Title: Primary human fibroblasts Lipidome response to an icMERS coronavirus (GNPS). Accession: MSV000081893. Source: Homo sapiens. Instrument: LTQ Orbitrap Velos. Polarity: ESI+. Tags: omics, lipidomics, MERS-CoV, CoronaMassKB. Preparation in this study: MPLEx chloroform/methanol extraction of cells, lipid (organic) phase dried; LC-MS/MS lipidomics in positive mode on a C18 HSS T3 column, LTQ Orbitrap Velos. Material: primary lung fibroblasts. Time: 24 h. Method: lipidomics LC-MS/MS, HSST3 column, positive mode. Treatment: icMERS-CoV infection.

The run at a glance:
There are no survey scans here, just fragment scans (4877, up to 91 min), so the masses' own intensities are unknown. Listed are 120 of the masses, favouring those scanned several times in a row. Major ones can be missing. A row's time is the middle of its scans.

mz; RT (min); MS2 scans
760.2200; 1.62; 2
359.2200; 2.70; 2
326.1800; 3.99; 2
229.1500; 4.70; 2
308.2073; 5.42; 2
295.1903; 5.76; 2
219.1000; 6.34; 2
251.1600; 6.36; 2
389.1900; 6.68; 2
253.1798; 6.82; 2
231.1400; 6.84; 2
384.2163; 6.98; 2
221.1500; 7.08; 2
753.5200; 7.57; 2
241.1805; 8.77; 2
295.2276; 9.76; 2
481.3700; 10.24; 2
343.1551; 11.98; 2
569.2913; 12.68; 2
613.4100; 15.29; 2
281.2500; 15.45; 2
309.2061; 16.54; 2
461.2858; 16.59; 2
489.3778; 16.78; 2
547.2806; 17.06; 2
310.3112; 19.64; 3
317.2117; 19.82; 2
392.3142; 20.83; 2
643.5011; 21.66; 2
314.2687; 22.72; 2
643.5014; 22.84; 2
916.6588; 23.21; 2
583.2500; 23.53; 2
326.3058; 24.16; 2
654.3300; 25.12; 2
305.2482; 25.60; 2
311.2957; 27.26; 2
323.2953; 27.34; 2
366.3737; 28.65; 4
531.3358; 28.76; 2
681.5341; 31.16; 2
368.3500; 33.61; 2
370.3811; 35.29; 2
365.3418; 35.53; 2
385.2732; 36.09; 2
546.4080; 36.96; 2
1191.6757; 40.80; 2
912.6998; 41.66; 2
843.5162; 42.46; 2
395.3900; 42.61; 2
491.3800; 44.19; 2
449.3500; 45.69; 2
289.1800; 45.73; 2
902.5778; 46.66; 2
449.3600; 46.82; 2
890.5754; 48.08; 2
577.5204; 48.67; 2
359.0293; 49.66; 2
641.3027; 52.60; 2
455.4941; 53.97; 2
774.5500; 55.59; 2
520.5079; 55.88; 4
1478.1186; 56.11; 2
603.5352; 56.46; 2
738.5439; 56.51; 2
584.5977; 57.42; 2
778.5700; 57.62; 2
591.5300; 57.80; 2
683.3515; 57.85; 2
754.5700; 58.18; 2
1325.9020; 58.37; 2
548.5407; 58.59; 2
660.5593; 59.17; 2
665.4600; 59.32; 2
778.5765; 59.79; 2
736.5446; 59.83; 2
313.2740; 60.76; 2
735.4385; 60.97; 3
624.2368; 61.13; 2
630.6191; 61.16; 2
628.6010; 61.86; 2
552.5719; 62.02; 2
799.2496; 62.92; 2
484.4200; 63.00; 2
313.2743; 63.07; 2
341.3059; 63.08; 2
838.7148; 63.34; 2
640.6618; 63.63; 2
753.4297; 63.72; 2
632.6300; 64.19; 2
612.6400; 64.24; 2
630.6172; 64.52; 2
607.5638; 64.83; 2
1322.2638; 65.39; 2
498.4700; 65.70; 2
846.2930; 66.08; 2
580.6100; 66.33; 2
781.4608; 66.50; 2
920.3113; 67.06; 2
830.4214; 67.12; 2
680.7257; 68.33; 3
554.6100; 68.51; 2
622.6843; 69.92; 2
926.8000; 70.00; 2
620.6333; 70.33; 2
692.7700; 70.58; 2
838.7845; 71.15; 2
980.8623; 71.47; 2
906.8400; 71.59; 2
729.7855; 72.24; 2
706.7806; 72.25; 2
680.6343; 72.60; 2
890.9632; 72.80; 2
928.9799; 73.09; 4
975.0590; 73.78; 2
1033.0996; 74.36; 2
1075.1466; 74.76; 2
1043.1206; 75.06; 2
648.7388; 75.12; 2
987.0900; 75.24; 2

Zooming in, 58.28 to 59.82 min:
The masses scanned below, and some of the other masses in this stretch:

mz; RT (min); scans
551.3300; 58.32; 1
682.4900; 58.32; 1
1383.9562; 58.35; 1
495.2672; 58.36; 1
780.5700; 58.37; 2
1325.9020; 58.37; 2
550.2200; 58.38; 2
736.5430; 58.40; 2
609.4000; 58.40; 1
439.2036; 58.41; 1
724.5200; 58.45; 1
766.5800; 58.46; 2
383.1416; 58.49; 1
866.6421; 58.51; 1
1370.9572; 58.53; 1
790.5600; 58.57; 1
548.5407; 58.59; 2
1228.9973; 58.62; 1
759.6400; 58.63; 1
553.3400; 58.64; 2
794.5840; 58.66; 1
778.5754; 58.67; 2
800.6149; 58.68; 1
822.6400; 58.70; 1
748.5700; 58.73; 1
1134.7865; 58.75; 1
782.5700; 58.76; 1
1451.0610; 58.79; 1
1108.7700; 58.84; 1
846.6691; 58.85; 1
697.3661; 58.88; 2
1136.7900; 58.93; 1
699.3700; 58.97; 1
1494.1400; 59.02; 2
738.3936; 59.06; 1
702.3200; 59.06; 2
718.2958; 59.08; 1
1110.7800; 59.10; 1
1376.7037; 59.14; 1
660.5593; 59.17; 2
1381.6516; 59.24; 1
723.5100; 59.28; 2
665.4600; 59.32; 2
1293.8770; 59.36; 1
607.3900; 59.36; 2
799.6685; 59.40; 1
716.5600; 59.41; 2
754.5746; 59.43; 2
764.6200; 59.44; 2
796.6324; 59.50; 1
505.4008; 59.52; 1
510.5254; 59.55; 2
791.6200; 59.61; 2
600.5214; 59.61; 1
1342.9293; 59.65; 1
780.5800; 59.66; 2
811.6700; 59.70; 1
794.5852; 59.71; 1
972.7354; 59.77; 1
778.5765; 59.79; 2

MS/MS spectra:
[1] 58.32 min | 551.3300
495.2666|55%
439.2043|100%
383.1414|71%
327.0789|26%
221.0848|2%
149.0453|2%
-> Tentatively bis(2,4-ditert-butylphenyl) phenyl phosphate, CC(C)(C)c1ccc(OP(=O)(Oc2ccccc2)Oc2ccc(C(C)(C)C)cc2C(C)(C)C)c(C(C)(C)C)c1 or a related isomer (C34H47O4P, [M+H]+). Estimated probability 0.52. Class: Organic phosphoric acids and derivatives.
Chance of each structure for C34H47O4P [M+H]+:
- bis(2,4-ditert-butylphenyl) phenyl phosphate, CC(C)(C)c1ccc(OP(=O)(Oc2ccccc2)Oc2ccc(C(C)(C)C)cc2C(C)(C)C)c(C(C)(C)C)c1 (0.36)
- none of these (0.64)
Peak formulas, by exact mass:
- 327.0789 = C18H16O4P+
- 383.1414 = C22H24O4P+
- 439.2043 = C26H32O4P+
- 495.2666 = C30H40O4P+

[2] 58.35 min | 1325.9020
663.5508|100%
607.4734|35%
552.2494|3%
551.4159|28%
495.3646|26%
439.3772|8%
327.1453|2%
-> Ion formula probably C84H127O8P2+. This ion alone may not settle the call. Some main peaks are unassigned, so the spectrum may be mixed.

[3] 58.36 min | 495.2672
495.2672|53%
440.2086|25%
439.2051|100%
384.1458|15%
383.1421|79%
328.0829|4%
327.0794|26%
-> Ion formula C30H40O4P+; adduct and structure open. Estimated probability 1.00. Class: Organic phosphoric acids and derivatives.
Peak formulas, by exact mass:
- 327.0794 = C18H16O4P+
- 383.1421 = C22H24O4P+
- 439.2051 = C26H32O4P+
- 495.2672 = C30H40O4P+ precursor

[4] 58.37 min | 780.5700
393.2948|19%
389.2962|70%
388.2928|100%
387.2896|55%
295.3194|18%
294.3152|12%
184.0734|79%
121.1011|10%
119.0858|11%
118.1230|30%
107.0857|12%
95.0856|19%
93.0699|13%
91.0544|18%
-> Small ions: 121.1011 C9H13+, 119.0858 C9H11+, 118.1230 C6H16NO+, 107.0857 C8H11+, 95.0856 C7H11+, 93.0699 C7H9+, 91.0544 C7H7+. No confident formula. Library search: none.

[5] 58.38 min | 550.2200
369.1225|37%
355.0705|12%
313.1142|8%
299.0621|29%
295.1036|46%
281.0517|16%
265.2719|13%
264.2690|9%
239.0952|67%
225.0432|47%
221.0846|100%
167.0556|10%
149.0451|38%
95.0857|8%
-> Small ions: 95.0857 C7H11+. No confident formula. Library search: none.

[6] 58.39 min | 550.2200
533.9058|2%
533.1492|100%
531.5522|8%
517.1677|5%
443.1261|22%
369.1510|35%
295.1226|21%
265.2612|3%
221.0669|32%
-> Reads as siloxane background ion. This scan alone may not settle the call. Estimated probability 0.93.

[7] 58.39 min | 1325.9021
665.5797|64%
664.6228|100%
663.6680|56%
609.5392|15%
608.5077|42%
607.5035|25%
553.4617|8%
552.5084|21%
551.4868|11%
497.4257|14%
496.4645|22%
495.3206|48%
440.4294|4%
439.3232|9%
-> Ion formula probably C84H127O8P2+. This ion alone may not settle the call. Some main peaks are unassigned, so the spectrum may be mixed.

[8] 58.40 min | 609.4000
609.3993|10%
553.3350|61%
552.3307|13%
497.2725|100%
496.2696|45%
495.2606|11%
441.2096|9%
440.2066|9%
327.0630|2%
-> Ion formula probably C38H56O4P+. The selected precursor is its M+2 isotope peak.

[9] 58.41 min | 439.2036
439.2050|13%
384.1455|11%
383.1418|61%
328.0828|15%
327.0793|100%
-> Ion C26H32O4P+, likely [M+H]+ of C26H31O4P; structure open. Estimated probability 0.78.
Peak formulas, by exact mass:
- 327.0793 = C18H16O4P+
- 383.1418 = C22H24O4P+
- 439.2050 = C26H32O4P+ precursor

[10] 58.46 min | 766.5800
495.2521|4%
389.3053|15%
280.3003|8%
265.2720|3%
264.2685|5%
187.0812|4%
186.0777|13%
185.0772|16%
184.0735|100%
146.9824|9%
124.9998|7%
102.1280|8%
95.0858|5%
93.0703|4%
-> Ion formula probably C44H81NO7P+. Estimated probability 0.51.
Peak formulas, by exact mass:
- 93.0703 = C7H9+
- 95.0858 = C7H11+
- 102.1280 = C6H16N+
- 124.9998 = C2H6O4P+
- 184.0735 = C5H15NO4P+
- 264.2685 = C18H34N+
- 280.3003 = C19H38N+
- 389.3053 = C25H41O3+

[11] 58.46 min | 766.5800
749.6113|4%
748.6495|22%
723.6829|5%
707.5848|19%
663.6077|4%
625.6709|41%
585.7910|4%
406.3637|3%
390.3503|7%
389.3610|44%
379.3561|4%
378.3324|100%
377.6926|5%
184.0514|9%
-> Ion formula C44H81NO7P+; adduct and structure open. This scan alone may not settle the call. Some main peaks are unassigned, so the spectrum may be mixed.

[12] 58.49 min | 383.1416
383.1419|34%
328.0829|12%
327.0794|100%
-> Ion C22H24O4P+, likely [M+H]+ of C22H23O4P; structure open. This scan alone may not settle the call. Estimated probability 0.92.
Chance of each structure for C22H23O4P [M+H]+:
- (2-tert-butylphenyl) diphenyl phosphate, CC(C)(C)c1ccccc1OP(=O)(Oc1ccccc1)Oc1ccccc1 (0.28)
- (4-tert-butylphenyl) diphenyl phosphate, CC(C)(C)c1ccc(OP(=O)(Oc2ccccc2)Oc2ccccc2)cc1 (0.20)
- none of these (0.52)
Peak formulas, by exact mass:
- 327.0794 = C18H16O4P+
- 383.1419 = C22H24O4P+ precursor

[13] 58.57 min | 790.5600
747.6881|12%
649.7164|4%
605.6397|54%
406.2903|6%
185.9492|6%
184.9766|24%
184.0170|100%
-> Ion formula probably C42H81NO10P+. Estimated probability 0.70.
Peak formulas, by exact mass:
- 184.0170 = C7H7NO3P+

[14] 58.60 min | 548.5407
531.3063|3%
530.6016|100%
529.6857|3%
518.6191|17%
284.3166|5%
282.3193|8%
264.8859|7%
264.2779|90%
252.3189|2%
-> Ion formula C36H70NO2+; adduct and structure open. This scan alone may not settle the call. Some main peaks are unassigned, so the spectrum may be mixed.

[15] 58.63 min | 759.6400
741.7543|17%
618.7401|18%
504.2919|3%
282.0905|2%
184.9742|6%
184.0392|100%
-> Ion formula probably C43H88N2O6P+. This scan alone may not settle the call.

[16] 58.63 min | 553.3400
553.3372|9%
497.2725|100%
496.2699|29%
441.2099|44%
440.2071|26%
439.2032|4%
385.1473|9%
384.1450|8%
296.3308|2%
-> Ranked ion formulas (unconfirmed): C30H49O9+ 0.20. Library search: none.

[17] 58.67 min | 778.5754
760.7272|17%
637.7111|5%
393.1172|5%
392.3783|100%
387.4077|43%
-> Ion formula probably C45H81NO7P+. Some main peaks are unassigned, so the spectrum may be mixed.

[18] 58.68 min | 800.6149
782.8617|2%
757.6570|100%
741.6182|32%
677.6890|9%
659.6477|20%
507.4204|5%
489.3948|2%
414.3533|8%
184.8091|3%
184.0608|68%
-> Ion formula probably C45H87NO8P+. Estimated probability 0.80. Class: Glycerophospholipids. This scan alone may not settle the call.
Peak formulas, by exact mass:
- 184.0608 = C8H10NO4+
- 741.6182 = C44H86O6P+

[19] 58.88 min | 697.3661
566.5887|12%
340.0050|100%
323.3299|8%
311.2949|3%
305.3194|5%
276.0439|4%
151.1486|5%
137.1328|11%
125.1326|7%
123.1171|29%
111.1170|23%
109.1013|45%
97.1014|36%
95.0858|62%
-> Small ions: 137.1328 C10H17+, 125.1326 C9H17+, 123.1171 C9H15+, 111.1170 C8H15+, 109.1013 C8H13+, 97.1014 C7H13+, 95.0858 C7H11+. No confident formula. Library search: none.

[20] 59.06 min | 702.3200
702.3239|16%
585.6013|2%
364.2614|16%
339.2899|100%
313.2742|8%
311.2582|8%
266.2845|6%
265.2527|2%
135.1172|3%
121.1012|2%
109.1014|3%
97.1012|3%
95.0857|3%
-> Ranked ion formulas (unconfirmed): C29H52NO18+ 0.11. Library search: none.

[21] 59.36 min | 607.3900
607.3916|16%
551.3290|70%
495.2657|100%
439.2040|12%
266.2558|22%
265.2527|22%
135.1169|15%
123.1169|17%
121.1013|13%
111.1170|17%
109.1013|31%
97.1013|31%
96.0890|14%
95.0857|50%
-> Ion C38H56O4P+, likely [M+H]+ of C38H55O4P; structure open. Estimated probability 0.80.
Chance of each structure for C38H55O4P [M+H]+:
- CC(C)(C)c1ccc(OP(=O)(Oc2ccc(C(C)(C)C)cc2C(C)(C)C)Oc2ccc(C(C)(C)C)cc2C(C)(C)C)cc1 (in silico) (0.15)
- (2-tert-butylphenyl) bis(2,4-ditert-butylphenyl) phosphate, CC(C)(C)c1ccc(OP(=O)(Oc2ccccc2C(C)(C)C)Oc2ccc(C(C)(C)C)cc2C(C)(C)C)c(C(C)(C)C)c1 (0.06)
- none of these (0.79)
Peak formulas, by exact mass:
- 95.0857 = C7H11+
- 97.1013 = C7H13+
- 109.1013 = C8H13+
- 111.1170 = C8H15+
- 121.1013 = C9H13+
- 123.1169 = C9H15+
- 135.1169 = C10H15+
- 265.2527 = C18H33O+
- 439.2040 = C26H32O4P+
- 495.2657 = C30H40O4P+
- 551.3290 = C34H48O4P+
- 607.3916 = C38H56O4P+ precursor

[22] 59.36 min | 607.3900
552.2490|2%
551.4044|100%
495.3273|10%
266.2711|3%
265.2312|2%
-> Ion C38H56O4P+, likely [M+H]+ of C38H55O4P; structure open. This scan alone may not settle the call. Estimated probability 0.75.
Chance of each structure for C38H55O4P [M+H]+:
- CC(C)(C)c1ccc(OP(=O)(Oc2ccc(C(C)(C)C)cc2C(C)(C)C)Oc2ccc(C(C)(C)C)cc2C(C)(C)C)cc1 (in silico) (0.11)
- (2-tert-butylphenyl) bis(2,4-ditert-butylphenyl) phosphate, CC(C)(C)c1ccc(OP(=O)(Oc2ccccc2C(C)(C)C)Oc2ccc(C(C)(C)C)cc2C(C)(C)C)c(C(C)(C)C)c1 (0.05)
- none of these (0.84)

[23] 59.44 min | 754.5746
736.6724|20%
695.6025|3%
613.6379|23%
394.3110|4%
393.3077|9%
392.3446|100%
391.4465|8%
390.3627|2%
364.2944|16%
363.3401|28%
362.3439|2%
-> Ion formula C43H81NO7P+; adduct and structure open. Estimated probability 0.98. Class: Glycerophospholipids. This scan alone may not settle the call.

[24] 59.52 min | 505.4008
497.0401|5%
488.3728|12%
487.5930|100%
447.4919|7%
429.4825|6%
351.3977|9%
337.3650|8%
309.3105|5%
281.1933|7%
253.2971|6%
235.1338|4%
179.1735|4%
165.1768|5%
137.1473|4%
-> Ion formula probably C30H53N2O4+.

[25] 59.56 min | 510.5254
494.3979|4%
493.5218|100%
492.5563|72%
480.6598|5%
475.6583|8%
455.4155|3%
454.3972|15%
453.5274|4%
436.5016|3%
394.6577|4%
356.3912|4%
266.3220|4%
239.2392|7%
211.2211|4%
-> Ion formula probably C33H68NO2+. Estimated probability 0.79.

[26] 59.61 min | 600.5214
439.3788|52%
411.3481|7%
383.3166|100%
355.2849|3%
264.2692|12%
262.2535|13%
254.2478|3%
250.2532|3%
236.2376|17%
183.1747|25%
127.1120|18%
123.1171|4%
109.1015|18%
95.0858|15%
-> Lipid: TG 32:0 (C35H66O6, [M+NH4]+).
Peak formulas, by exact mass:
- 95.0858 = C7H11+
- 109.1015 = C8H13+
- 127.1120 = C8H15O+
- 183.1747 = C12H23O+
- 236.2376 = C16H30N+
- 262.2535 = C18H32N+
- 264.2692 = C18H34N+
- 383.3166 = C23H43O4+
- 411.3481 = C25H47O4+
- 439.3788 = C27H51O4+

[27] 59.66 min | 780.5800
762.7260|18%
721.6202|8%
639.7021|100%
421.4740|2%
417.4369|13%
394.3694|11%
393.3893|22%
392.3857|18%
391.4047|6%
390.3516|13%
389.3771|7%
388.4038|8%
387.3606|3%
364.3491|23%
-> Ion formula probably C45H81NO7P+. The selected precursor is its M+2 isotope peak.

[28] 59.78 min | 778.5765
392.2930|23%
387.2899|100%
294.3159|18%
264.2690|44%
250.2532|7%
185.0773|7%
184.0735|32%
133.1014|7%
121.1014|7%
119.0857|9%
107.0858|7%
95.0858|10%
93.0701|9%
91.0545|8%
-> Ion formula C45H81NO7P+; adduct and structure open. Estimated probability 0.99. Class: Glycerophospholipids.
Peak formulas, by exact mass:
- 91.0545 = C7H7+
- 93.0701 = C7H9+
- 95.0858 = C7H11+
- 107.0858 = C8H11+
- 119.0857 = C9H11+
- 121.1014 = C9H13+
- 133.1014 = C10H13+
- 184.0735 = C5H15NO4P+
- 250.2532 = C17H32N+
- 264.2690 = C18H34N+
- 294.3159 = C20H40N+
- 387.2899 = C25H39O3+

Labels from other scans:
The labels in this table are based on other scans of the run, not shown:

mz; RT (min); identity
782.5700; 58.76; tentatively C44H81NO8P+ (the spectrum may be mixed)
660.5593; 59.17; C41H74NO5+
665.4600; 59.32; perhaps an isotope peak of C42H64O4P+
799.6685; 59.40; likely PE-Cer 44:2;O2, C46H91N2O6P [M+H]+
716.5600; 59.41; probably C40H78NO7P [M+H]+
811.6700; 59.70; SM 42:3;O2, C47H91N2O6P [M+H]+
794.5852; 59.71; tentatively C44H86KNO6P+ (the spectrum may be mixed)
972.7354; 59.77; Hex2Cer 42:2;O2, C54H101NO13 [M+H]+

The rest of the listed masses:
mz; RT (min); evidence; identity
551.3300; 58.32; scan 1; tentatively bis(2,4-ditert-butylphenyl) phenyl phosphate or an isomer, C34H47O4P [M+H]+, usually a lab contaminant
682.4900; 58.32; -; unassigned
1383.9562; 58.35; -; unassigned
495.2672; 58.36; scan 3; C30H40O4P+
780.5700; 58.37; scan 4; unassigned
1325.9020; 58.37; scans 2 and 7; tentatively C84H127O8P2+ (the spectrum may be mixed)
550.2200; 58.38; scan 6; probably a siloxane background ion
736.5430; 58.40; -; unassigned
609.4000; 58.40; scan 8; perhaps an isotope peak of C38H56O4P+
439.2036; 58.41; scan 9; probably C26H31O4P [M+H]+
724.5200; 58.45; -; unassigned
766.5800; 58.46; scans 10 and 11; tentatively C44H81NO7P+
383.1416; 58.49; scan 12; probably C22H23O4P [M+H]+
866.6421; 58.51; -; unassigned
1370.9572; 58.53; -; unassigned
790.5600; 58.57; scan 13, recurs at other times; tentatively C42H81NO10P+ (perhaps background, or a peak's tail)
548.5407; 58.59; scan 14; probably C36H70NO2+ (the spectrum may be mixed)
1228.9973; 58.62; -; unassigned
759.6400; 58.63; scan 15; tentatively C43H88N2O6P+
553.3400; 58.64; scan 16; unassigned
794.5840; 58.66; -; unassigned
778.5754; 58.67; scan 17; tentatively C45H81NO7P+ (the spectrum may be mixed)
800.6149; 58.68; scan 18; tentatively C45H87NO8P+
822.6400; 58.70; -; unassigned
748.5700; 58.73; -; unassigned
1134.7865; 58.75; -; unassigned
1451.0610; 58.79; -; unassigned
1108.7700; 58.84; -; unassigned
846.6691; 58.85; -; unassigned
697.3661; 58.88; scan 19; unassigned
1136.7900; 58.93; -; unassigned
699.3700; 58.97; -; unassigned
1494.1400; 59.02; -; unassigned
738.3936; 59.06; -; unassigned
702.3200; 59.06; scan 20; unassigned
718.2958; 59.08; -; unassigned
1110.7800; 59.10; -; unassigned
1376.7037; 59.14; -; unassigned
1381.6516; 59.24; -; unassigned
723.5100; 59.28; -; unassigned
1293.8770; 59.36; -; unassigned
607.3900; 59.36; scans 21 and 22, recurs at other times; probably C38H55O4P [M+H]+ (perhaps background, or a peak's tail)
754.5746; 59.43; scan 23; probably C43H81NO7P+
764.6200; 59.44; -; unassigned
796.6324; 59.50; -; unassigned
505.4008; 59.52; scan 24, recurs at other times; tentatively C30H53N2O4+ (perhaps background, or a peak's tail)
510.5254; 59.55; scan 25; tentatively C33H68NO2+
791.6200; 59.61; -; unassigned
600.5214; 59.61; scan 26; TG 32:0, C35H66O6 [M+NH4]+
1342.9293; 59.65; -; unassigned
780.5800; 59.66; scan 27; perhaps an isotope peak of C45H81NO7P+
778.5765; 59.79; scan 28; C45H81NO7P+